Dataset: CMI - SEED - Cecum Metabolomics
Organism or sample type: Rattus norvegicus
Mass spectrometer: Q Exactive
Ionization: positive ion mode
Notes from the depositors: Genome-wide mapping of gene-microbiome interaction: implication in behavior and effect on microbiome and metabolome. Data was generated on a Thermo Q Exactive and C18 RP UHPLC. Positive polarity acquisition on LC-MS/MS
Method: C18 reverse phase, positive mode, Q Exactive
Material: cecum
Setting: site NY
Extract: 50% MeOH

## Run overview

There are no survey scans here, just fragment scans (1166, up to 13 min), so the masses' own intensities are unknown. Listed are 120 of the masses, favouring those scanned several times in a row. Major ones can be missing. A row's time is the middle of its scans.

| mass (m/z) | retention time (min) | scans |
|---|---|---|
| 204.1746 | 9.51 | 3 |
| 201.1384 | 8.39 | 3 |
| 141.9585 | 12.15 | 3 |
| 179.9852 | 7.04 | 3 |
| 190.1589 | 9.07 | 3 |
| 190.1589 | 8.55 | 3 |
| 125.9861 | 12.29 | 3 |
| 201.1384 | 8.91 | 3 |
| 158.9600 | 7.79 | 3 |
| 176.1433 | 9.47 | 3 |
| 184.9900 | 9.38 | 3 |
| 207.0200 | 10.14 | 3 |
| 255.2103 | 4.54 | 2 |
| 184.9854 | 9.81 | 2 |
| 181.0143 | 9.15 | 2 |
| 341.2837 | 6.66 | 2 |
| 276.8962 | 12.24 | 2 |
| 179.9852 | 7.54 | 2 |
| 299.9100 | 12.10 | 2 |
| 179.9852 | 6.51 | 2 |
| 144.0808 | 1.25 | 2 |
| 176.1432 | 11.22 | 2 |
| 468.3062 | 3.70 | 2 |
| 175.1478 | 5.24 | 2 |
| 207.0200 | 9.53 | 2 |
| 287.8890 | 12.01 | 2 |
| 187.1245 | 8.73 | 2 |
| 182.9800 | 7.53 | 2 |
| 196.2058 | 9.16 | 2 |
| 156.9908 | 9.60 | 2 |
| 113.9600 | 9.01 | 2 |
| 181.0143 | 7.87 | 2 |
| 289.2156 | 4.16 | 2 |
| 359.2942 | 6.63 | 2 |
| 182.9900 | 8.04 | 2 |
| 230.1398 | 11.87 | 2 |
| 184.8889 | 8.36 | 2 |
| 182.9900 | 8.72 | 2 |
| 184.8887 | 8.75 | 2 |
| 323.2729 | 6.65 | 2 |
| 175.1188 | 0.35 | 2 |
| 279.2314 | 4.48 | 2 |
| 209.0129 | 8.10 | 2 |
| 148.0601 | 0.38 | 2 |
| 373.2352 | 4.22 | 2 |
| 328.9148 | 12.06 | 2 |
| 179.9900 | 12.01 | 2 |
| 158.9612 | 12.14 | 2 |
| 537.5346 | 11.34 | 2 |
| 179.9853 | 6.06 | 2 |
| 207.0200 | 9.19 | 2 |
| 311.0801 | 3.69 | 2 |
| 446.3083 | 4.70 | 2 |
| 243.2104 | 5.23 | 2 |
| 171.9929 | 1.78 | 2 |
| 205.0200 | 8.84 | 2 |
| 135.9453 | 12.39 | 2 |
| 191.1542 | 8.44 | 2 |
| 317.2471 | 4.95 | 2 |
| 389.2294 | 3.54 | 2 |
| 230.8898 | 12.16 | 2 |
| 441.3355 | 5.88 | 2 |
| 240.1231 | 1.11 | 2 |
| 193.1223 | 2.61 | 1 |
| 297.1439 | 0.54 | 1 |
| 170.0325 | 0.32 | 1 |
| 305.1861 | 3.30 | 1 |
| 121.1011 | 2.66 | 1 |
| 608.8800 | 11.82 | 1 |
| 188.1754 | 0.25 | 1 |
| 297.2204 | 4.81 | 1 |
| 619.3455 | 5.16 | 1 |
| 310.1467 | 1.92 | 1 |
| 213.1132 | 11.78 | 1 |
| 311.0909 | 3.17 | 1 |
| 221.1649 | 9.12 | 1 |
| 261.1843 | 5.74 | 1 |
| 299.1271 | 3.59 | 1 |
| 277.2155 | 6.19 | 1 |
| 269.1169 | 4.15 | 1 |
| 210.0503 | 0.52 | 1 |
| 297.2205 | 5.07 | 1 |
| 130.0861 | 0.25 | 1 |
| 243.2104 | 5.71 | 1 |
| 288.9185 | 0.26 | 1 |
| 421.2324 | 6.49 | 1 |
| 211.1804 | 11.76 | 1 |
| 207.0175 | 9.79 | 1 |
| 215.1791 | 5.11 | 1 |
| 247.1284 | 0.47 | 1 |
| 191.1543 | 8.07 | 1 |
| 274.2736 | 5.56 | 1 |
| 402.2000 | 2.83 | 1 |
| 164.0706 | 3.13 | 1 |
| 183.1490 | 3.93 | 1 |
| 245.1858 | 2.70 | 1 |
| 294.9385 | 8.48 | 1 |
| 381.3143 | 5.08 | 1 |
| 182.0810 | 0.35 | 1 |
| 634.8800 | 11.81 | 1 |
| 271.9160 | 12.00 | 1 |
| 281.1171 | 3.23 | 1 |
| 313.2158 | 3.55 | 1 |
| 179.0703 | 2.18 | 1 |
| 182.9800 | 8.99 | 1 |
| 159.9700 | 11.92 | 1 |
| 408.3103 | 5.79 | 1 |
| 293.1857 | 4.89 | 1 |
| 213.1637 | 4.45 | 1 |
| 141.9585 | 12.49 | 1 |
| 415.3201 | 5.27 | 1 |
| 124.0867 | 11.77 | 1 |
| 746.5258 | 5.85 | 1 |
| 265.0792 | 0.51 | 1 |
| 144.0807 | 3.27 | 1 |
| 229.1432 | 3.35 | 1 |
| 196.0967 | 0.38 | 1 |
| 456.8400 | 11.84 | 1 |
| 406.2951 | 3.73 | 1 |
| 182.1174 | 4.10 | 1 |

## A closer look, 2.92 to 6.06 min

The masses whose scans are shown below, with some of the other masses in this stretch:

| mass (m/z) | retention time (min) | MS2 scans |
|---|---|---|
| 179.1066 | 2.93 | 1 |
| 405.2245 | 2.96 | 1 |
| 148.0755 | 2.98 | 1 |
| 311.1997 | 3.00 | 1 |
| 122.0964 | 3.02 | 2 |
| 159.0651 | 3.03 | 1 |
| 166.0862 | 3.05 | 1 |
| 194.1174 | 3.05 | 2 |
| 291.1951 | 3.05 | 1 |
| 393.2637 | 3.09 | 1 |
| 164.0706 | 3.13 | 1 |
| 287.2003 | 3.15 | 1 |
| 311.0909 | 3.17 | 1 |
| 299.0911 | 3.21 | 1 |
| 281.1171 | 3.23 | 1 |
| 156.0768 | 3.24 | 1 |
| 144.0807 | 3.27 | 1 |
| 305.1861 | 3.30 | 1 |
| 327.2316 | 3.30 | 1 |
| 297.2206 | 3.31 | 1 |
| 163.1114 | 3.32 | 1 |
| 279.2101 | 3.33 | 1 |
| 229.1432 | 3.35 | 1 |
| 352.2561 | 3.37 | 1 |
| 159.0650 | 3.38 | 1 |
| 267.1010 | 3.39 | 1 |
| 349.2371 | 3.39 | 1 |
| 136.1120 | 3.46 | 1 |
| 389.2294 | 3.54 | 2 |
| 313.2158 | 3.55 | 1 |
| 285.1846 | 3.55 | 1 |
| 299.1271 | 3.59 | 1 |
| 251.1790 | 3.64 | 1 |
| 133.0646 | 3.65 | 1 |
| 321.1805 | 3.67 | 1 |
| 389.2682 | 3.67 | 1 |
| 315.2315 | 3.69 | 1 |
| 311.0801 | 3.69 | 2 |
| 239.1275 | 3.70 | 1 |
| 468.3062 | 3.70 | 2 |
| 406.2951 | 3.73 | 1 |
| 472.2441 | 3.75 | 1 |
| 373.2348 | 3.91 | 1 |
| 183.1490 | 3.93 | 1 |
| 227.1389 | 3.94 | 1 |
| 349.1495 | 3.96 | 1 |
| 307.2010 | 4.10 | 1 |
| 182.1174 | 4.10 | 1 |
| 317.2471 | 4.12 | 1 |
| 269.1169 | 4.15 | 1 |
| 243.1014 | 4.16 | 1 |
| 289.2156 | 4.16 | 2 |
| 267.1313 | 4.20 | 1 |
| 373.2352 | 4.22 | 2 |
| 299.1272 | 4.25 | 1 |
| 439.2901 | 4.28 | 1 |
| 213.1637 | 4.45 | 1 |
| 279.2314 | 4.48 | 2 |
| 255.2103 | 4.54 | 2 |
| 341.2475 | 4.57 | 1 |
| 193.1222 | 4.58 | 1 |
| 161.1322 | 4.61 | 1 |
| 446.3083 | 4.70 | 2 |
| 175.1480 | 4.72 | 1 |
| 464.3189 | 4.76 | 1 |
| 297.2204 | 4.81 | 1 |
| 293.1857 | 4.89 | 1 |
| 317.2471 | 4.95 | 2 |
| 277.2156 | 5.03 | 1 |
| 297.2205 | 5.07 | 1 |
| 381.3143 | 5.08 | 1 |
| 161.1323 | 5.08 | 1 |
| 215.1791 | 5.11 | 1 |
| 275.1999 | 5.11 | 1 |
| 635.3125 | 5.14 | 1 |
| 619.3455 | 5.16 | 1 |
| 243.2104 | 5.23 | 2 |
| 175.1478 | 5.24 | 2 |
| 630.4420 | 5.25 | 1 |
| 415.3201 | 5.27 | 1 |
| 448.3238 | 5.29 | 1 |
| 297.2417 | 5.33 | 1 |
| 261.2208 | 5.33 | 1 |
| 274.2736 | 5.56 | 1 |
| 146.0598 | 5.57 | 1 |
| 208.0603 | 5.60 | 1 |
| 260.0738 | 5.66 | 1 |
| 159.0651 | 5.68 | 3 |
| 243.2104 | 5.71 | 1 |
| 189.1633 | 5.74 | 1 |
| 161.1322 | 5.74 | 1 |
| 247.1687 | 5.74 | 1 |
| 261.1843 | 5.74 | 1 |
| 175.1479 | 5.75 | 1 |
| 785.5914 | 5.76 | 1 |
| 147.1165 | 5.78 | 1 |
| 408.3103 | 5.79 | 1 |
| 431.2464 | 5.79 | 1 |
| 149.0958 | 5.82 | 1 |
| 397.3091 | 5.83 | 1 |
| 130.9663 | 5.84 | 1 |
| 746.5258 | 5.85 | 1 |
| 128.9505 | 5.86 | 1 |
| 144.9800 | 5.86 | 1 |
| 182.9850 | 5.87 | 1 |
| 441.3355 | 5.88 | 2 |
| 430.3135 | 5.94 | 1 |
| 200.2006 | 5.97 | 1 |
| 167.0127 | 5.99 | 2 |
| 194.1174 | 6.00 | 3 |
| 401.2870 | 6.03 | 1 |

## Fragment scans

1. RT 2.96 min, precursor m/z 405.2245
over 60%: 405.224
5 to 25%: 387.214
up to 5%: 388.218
Ion C21H34NaO6+, likely [M+Na]+ of C21H34O6; structure open.
Ranked candidates for C21H34O6 [M+Na]+:
Sarcostin, CC(O)C1(O)CCC2(O)C3(O)CC=C4CC(O)CCC4(C)C3CC(O)C12C 16%
CC(O)C1(O)CCC2(O)C3CC=C4CC(O)CCC4(C)C3C(O)C2(O)C1C 3%
something else 81%
Annotated peaks:
405.224: C21H34NaO6+ (precursor)
387.214: C21H32NaO5+

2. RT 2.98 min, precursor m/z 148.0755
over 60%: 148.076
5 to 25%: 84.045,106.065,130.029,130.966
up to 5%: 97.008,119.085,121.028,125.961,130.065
The ion is C9H10NO+.

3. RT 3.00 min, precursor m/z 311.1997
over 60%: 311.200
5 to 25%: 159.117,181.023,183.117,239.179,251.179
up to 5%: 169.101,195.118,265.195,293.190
Neutral losses: H2O to 293.190, CH2O2 to 265.195, C2H4O2 to 251.179. Fragments with one fitting formula: 169.101 C13H13+, 159.117 C12H15+.

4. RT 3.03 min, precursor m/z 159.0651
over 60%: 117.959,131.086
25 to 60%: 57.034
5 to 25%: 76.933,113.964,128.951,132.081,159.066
Reads as inorganic or metal-containing ion. A better scan would help confirm this.

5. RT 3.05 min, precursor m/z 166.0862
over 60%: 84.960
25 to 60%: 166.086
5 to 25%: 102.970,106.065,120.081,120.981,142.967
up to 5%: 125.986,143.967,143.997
The ion is C9H12NO2+. Much of the strong signal is not assigned to this ion.

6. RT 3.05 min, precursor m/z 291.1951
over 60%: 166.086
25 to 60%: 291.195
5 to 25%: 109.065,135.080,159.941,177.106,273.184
Best ion formula, uncertain: C18H27O3+. Much of the strong signal is not assigned to this ion.

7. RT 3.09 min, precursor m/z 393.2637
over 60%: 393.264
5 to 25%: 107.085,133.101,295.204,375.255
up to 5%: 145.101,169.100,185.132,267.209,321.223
Fragments with one fitting formula: 145.101 C11H13+, 133.101 C10H13+, 107.085 C8H11+. Candidate ion formulas, none certain: C24H33N4O+ 0.12.

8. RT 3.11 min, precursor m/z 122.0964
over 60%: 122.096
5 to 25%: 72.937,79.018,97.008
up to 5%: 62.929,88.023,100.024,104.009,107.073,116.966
The ion is C8H12N+. A better scan would help confirm this.

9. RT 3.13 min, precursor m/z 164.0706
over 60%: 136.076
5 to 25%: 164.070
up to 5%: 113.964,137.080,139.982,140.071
The ion is C9H10NO2+. A better scan would help confirm this.
Ranked candidates for C9H11NO3 [M+H-H2O]+:
Tyrosine, NC(Cc1ccc(O)cc1)C(=O)O 25%
something else 75%
Annotated peaks:
164.070: C9H10NO2+ (precursor)
136.076: C8H10NO+

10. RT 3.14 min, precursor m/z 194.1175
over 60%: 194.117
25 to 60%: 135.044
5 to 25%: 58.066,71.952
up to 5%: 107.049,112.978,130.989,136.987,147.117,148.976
[M]+ of C11H16NO2; best candidate, uncertain: (4-carboxyphenyl)methyl-trimethylazanium, C[N+](C)(C)Cc1ccc(C(=O)O)cc1.
Ranked candidates for C11H16NO2 [M]+:
(4-carboxyphenyl)methyl-trimethylazanium, C[N+](C)(C)Cc1ccc(C(=O)O)cc1 56%
(3-carboxyphenyl)methyl-trimethylazanium, C[N+](C)(C)Cc1cccc(C(=O)O)c1 6%
something else 38%
Annotated peaks:
194.117: C11H16NO2+ (precursor)
135.044: C8H7O2+
58.066: C3H8N+

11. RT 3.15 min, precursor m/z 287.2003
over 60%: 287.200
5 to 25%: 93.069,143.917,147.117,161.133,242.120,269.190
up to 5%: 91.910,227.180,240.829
The ion is C19H27O2+.

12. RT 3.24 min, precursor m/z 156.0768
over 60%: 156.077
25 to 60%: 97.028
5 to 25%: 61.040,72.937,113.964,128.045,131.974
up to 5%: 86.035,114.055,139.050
Ion C6H10N3O2+, likely [M+H]+ of C6H9N3O2; structure open.
Ranked candidates for C6H9N3O2 [M+H]+:
5-ethyl-2-imino-1,3-diazinane-4,6-dione, CCC1C(=O)NC(=N)NC1=O 34%
2-amino-3,5,6,7a-tetrahydrofuro[2,3-d]pyrimidin-4-ol, NC1=NC2OCCC2=C(O)N1 4%
something else 62%
Annotated peaks:
156.077: C6H10N3O2+ (precursor)
139.050: C6H7N2O2+
128.045: C4H6N3O2+
114.055: C5H8NO2+
97.028: C5H5O2+

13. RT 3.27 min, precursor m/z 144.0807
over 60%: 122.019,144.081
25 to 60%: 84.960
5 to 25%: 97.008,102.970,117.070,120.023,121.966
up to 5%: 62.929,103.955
The ion is C10H10N+. Possibly formed in the source. Much of the strong signal is not assigned to this ion.

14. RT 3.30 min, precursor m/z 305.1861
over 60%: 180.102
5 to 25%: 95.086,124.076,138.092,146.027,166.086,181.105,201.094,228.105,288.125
The ion is C17H25N2O3+. A better scan would help confirm this.
Annotated peaks:
180.102: C10H14NO2+
166.086: C9H12NO2+
138.092: C8H12NO+
124.076: C7H10NO+
95.086: C7H11+

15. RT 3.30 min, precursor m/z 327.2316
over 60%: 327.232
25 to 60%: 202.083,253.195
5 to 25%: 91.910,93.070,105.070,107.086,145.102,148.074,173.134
The ion is C22H31O2+. A better scan would help confirm this.

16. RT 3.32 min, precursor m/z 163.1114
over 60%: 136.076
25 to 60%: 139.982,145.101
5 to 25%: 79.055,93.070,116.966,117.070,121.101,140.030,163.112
The ion is C11H15O+. Much of the strong signal is not assigned to this ion.

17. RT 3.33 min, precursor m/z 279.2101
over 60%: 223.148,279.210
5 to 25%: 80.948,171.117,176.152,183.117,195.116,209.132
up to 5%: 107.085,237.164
Best ion formula, uncertain: C21H27+. Possibly formed in the source.
Annotated peaks:
279.210: C21H27+ (precursor)
237.164: C18H21+
223.148: C17H19+
209.132: C16H17+
195.116: C15H15+
183.117: C14H15+
171.117: C13H15+
107.085: C8H11+

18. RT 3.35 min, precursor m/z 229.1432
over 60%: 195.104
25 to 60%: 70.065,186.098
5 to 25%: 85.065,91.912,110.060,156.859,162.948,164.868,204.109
Fragments with one fitting formula: 85.065 C5H9O+, 70.065 C4H8N+.

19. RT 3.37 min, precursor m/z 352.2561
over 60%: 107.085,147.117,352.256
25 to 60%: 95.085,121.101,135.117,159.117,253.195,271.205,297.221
Fragments with one fitting formula: 147.117 C11H15+, 135.117 C10H15+, 121.101 C9H13+, 107.085 C8H11+, 95.085 C7H11+.

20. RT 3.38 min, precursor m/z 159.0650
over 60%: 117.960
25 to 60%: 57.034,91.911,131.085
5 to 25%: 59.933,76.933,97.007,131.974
Best ion formula, uncertain: C7H11O4+. A better scan would help confirm this.

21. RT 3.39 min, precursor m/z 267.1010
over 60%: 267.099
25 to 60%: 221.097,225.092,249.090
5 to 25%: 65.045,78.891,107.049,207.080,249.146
Neutral losses: H2O to 249.090, CH2O2 to 221.097, C2H4O2 to 207.080. Fragments with one fitting formula: 107.049 C7H7O+.

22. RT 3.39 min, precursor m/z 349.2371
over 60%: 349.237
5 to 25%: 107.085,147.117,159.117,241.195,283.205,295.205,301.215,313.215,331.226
[M+H]+ of C21H32O4; best candidate, uncertain: Alfadolone, CC12CC(=O)C3C(CCC4CC(O)CCC43C)C1CCC2C(=O)CO.
Ranked candidates for C21H32O4 [M+H]+:
Alfadolone, CC12CC(=O)C3C(CCC4CC(O)CCC43C)C1CCC2C(=O)CO 61%
CC(=O)C1(O)CCC2C3CCC4CC(O)CCC4(C)C3C(=O)CC21C 7%
CC12CCCCC1CCC1C2C2CC3(C(O)O2)C(C(=O)CO)CCC13 5%
CC12CCC(O)CC1CCC1C2C(=O)CC2(C)C1CCC(=O)C2(C)O 4%
something else 23%
Annotated peaks:
349.237: C21H33O4+ (precursor)
331.226: C21H31O3+
313.215: C21H29O2+
301.215: C20H29O2+
295.205: C21H27O+
283.205: C20H27O+
241.195: C18H25+
159.117: C12H15+
147.117: C11H15+
107.085: C8H11+

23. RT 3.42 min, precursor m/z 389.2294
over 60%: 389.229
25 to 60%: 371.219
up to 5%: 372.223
[M+Na]+ of C21H34O5; best candidate, uncertain: Arbaprostil, CCCCCC(C)(O)C=CC1C(O)CC(=O)C1CC=CCCCC(=O)O. Likely class: Fatty Acyls.
Ranked candidates for C21H34O5 [M+Na]+:
Arbaprostil, CCCCCC(C)(O)C=CC1C(O)CC(=O)C1CC=CCCCC(=O)O 65%
Prostaglandin E2 methyl ester, CCCCCC(O)C=CC1C(O)CC(=O)C1CC=CCCCC(=O)OC 4%
CCCCCC(O)C=CC1C(CCCCCCC(=O)O)=C(C=O)CC1O 3%
something else 28%
Annotated peaks:
389.229: C21H34NaO5+ (precursor)
371.219: C21H32NaO4+

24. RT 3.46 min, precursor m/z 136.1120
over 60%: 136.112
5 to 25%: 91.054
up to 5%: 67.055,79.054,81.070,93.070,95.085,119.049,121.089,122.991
The ion is C9H14N+.
Annotated peaks:
136.112: C9H14N+ (precursor)
121.089: C8H11N+•
95.085: C7H11+
93.070: C7H9+
91.054: C7H7+
81.070: C6H9+
79.054: C6H7+
67.055: C5H7+

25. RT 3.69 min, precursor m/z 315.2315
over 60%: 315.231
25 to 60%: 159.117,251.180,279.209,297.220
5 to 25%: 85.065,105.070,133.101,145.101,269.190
The ion is C21H31O2+. Likely class: Steroids and steroid derivatives.
Ranked candidates:
7-Dehydropregnenolone, CC(=O)C1CCC2C3=CC=C4CC(O)CCC4(C)C3CCC12C as [M+H]+ 23%
Alfaxalone, CC(=O)C1CCC2C3CCC4CC(O)CCC4(C)C3C(=O)CC12C as [M+H-H2O]+ 14%
7alpha-hydroxypregnenolone, CC(=O)C1CCC2C3C(O)C=C4CC(O)CCC4(C)C3CCC12C as [M+H-H2O]+ 3%
something else 60%
Annotated peaks:
315.231: C21H31O2+ (precursor)
297.220: C21H29O+
269.190: C19H25O+
251.180: C19H23+
159.117: C12H15+
145.101: C11H13+
133.101: C10H13+
105.070: C8H9+
85.065: C5H9O+

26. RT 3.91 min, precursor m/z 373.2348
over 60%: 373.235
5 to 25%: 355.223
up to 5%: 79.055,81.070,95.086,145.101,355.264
Ion C21H34NaO4+, likely [M+Na]+ of C21H34O4; structure open.
Ranked candidates for C21H34O4 [M+Na]+:
Carboprostacyclin, CCCCCC(O)C=CC1C(O)CC2CC(=CCCCC(=O)O)CC21 15%
5-trans U-46619, CCCCCC(O)C=CC1C2CC(CO2)C1CC=CCCCC(=O)O 5%
something else 80%
Annotated peaks:
373.235: C21H34NaO4+ (precursor)
355.223: C21H32NaO3+
145.101: C11H13+
95.086: C7H11+
81.070: C6H9+
79.055: C6H7+

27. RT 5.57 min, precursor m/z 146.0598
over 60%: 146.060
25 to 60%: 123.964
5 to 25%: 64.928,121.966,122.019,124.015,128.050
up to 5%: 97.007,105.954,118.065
The ion is C9H8NO+.

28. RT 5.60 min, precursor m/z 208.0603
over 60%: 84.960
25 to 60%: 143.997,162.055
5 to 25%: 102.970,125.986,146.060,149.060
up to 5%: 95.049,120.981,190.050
Ion C10H10NO4+, likely [M+H]+ of C10H9NO4; structure open. Much of the strong signal is not assigned to this ion.

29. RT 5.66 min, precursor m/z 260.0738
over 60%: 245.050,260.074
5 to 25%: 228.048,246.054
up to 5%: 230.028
Best ion formula, uncertain: C14H14NO2S+.
Annotated peaks:
260.074: C14H14NO2S+ (precursor)
245.050: C13H11NO2S+•
228.048: C13H10NOS+

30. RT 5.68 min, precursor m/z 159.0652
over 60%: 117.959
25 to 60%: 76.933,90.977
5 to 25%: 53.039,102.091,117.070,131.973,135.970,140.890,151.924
Reads as inorganic or metal-containing ion.

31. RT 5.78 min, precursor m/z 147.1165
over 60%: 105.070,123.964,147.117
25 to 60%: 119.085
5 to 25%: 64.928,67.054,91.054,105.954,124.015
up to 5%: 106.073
Best ion formula, uncertain: C11H15+.
Annotated peaks:
147.117: C11H15+ (precursor)
119.085: C9H11+
105.070: C8H9+
91.054: C7H7+
67.054: C5H7+

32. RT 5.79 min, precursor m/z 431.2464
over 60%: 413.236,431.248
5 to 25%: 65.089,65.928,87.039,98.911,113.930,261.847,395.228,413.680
Neutral losses: H2O to 413.236. Candidate ion formulas, none certain: C23H35N4O2S+ 0.18.

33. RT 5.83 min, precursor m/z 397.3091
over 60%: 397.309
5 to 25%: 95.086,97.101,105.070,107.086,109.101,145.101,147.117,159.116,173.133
Best ion formula, uncertain: C27H41O2+.
Ranked candidates:
3beta,7alpha-Dihydroxy-5-cholestenoate, CC(CCCC(C)C1CCC2C3C(O)C=C4CC(O)CCC4(C)C3CCC12C)C(=O)O as [M+H-2H2O]+ 7%
C=C(C)C=CC(O)C(C)C1CCC2C3CC(=O)C45CC4CCC5(C)C3CCC12C as [M+H]+ 3%
something else 90%
Annotated peaks:
397.309: C27H41O2+ (precursor)
173.133: C13H17+
159.116: C12H15+
147.117: C11H15+
145.101: C11H13+
109.101: C8H13+
107.086: C8H11+
105.070: C8H9+
97.101: C7H13+
95.086: C7H11+

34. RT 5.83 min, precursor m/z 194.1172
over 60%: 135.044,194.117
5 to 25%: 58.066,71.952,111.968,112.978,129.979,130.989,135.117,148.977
Ion C11H16NO2+, likely [M]+ of C11H16NO2; structure open.
Ranked candidates for C11H16NO2 [M]+:
(4-carboxyphenyl)methyl-trimethylazanium, C[N+](C)(C)Cc1ccc(C(=O)O)cc1 48%
(3-carboxyphenyl)methyl-trimethylazanium, C[N+](C)(C)Cc1cccc(C(=O)O)c1 3%
something else 49%
Annotated peaks:
194.117: C11H16NO2+ (precursor)
135.117: C10H15+
135.044: C8H7O2+
58.066: C3H8N+

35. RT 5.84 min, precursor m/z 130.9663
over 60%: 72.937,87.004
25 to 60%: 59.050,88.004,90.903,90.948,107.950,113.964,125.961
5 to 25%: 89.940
Reads as inorganic or metal-containing ion.

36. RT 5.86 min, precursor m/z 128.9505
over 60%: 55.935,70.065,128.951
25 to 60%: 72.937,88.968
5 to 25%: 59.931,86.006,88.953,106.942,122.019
Likely iron adduct ion: FeC2H3NO2+. A better scan would help confirm this.

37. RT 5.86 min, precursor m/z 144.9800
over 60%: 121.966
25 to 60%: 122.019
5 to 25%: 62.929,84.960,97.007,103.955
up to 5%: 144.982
Reads as inorganic or metal-containing ion.

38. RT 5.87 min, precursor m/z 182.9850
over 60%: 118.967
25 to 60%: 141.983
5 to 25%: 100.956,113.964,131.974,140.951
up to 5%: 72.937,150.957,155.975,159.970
Reads as inorganic or metal-containing ion.

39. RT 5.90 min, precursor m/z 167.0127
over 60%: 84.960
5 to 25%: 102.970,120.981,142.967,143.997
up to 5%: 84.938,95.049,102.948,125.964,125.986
Reads as inorganic or metal-containing ion.

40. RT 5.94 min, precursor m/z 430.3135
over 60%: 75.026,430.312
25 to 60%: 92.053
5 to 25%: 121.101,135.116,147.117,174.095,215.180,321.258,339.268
Ion C27H44NOS+, likely [M+H-2H2O]+ of C27H47NO3S; structure open.
Ranked candidates for C27H47NO3S [M+H-2H2O]+:
CSCCNC(=O)CCC(C)C1CCC2C3C(O)CC4CC(O)CCC4(C)C3CCC12C 24%
CSCCNC(=O)CCC(C)C1CCC2C3CC(O)C4CC(O)CCC4(C)C3CCC12C (in silico) 11%
CSCCNC(=O)CCC(C)C1CCC2C3CCC4CC(O)CCC4(C)C3CC(O)C12C 4%
something else 61%
Annotated peaks:
430.312: C27H44NOS+ (precursor)
339.268: C24H35O+
321.258: C24H33+
215.180: C16H23+
174.095: C8H16NOS+
147.117: C11H15+
135.116: C10H15+
121.101: C9H13+
92.053: C3H10NS+
75.026: C3H7S+

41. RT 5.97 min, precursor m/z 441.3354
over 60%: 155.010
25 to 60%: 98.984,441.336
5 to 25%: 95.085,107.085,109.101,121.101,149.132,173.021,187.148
The ion is C29H45O3+. A better scan would help confirm this. Much of the strong signal is not assigned to this ion.

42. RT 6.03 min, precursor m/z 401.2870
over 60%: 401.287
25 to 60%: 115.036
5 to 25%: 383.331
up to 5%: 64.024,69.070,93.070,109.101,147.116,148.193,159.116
Ion C20H42NaO6+, likely [M+Na]+ of C20H42O6; structure open.
Annotated peaks:
401.287: C20H42NaO6+ (precursor)
159.116: C12H15+
147.116: C11H15+
115.036: C3H8NaO3+
109.101: C8H13+
93.070: C7H9+
69.070: C5H9+

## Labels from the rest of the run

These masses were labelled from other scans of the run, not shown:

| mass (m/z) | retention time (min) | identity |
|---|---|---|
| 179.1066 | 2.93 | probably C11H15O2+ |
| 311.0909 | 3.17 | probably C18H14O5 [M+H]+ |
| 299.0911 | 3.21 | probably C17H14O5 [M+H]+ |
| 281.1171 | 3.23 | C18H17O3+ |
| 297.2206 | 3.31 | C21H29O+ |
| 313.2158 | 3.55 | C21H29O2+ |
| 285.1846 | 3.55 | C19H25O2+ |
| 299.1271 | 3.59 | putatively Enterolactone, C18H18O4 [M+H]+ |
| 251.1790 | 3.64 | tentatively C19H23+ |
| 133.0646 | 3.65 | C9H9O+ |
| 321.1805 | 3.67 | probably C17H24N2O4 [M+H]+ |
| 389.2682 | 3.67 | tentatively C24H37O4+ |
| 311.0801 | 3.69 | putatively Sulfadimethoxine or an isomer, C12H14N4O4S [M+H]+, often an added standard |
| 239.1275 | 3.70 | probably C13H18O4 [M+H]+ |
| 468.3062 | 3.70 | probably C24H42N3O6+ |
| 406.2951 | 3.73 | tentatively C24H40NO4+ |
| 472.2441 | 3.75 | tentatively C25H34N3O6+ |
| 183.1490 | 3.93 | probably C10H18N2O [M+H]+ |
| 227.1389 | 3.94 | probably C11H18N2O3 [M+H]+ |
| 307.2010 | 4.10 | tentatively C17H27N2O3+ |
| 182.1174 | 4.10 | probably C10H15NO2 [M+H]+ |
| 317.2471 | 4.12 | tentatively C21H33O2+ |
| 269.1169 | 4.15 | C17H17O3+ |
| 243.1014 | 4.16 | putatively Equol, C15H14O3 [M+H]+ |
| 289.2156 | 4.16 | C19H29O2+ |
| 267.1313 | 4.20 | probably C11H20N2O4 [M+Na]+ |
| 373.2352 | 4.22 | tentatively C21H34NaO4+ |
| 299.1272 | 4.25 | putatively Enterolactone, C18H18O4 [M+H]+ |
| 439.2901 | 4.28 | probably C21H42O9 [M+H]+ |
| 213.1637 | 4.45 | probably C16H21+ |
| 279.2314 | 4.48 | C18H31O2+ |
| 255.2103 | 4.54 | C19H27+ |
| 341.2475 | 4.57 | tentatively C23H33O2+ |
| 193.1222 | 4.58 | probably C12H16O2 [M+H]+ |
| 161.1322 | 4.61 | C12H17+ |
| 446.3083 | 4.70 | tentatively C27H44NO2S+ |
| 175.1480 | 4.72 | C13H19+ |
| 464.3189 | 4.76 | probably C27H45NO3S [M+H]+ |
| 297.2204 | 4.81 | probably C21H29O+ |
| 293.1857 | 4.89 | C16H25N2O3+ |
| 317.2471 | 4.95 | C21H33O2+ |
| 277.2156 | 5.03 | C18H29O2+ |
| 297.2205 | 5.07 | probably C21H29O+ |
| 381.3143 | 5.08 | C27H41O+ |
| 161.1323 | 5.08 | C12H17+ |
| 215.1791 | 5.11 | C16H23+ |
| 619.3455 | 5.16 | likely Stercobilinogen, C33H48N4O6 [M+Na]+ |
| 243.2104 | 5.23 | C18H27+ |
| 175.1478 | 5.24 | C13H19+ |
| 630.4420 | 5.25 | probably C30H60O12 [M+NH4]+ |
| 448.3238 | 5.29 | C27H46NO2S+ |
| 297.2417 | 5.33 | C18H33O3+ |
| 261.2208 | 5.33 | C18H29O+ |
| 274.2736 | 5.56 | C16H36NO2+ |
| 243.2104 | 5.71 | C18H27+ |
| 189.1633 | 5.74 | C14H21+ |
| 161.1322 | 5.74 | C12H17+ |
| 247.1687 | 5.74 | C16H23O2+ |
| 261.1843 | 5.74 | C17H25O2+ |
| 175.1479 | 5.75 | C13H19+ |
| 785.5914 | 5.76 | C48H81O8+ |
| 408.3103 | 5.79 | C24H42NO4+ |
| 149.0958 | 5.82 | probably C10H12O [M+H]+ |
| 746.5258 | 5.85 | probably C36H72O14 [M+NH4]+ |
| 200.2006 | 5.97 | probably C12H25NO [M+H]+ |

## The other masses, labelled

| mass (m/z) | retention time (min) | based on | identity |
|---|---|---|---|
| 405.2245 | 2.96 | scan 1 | probably C21H34O6 [M+Na]+ |
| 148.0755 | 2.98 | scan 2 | probably C9H10NO+ |
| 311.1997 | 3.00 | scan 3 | unknown |
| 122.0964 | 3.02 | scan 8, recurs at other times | probably C8H12N+ (perhaps background, or a peak's tail) |
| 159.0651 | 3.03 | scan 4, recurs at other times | probably an inorganic or metal-containing ion (perhaps background, or a peak's tail) |
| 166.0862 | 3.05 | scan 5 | probably C9H12NO2+ (the spectrum may be mixed) |
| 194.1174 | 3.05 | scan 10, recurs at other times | tentatively (4-carboxyphenyl)methyl-trimethylazanium, C11H16NO2 [M]+, usually a lab contaminant (perhaps background, or a peak's tail) |
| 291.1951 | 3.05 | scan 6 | tentatively C18H27O3+ (the spectrum may be mixed) |
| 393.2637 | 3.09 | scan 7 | unknown |
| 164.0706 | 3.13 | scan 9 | probably C9H10NO2+ |
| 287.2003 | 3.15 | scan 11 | probably C19H27O2+ |
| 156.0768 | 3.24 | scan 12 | probably C6H9N3O2 [M+H]+ |
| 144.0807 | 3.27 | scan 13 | probably C10H10N+ (the spectrum may be mixed) |
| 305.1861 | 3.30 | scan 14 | probably C17H25N2O3+ |
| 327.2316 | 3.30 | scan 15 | probably C22H31O2+ |
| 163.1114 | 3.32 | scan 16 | probably C11H15O+ (the spectrum may be mixed) |
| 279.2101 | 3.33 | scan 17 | tentatively C21H27+ |
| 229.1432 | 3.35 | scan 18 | unknown |
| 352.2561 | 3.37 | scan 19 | unknown |
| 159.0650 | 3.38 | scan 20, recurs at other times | tentatively C7H11O4+ (perhaps background, or a peak's tail) |
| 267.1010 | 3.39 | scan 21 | unknown |
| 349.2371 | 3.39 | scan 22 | tentatively Alfadolone, C21H32O4 [M+H]+ |
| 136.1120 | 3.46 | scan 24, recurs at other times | C9H14N+ (perhaps background, or a peak's tail) |
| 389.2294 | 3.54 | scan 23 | tentatively Arbaprostil, C21H34O5 [M+Na]+ |
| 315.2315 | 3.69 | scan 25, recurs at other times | C21H31O2+ (perhaps background, or a peak's tail) |
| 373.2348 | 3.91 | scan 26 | probably C21H34O4 [M+Na]+ |
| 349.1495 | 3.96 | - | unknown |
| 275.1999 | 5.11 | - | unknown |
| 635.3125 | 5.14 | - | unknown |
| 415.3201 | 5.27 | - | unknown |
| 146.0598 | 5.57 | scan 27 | probably C9H8NO+ |
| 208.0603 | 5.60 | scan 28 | probably C10H9NO4 [M+H]+ (the spectrum may be mixed) |
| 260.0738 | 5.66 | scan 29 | tentatively C14H14NO2S+ |
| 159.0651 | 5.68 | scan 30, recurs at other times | probably an inorganic or metal-containing ion (perhaps background, or a peak's tail) |
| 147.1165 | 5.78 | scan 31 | tentatively C11H15+ |
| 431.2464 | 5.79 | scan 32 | unknown |
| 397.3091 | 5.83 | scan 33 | tentatively C27H41O2+ |
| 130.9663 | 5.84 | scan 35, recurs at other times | probably an inorganic or metal-containing ion (perhaps background, or a peak's tail) |
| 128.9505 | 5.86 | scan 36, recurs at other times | probably an iron adduct ion (perhaps background, or a peak's tail) |
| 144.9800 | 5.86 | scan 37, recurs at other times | probably an inorganic or metal-containing ion (perhaps background, or a peak's tail) |
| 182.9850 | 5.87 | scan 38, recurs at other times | probably an inorganic or metal-containing ion (perhaps background, or a peak's tail) |
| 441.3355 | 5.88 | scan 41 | probably C29H45O3+ (the spectrum may be mixed) |
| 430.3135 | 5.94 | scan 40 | probably C27H47NO3S [M+H-2H2O]+ |
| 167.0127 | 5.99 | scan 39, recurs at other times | probably an inorganic or metal-containing ion (perhaps background, or a peak's tail) |
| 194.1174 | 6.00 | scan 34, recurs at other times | probably C11H16NO2 [M]+ (perhaps background, or a peak's tail) |
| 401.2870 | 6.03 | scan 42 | probably C20H42O6 [M+Na]+ |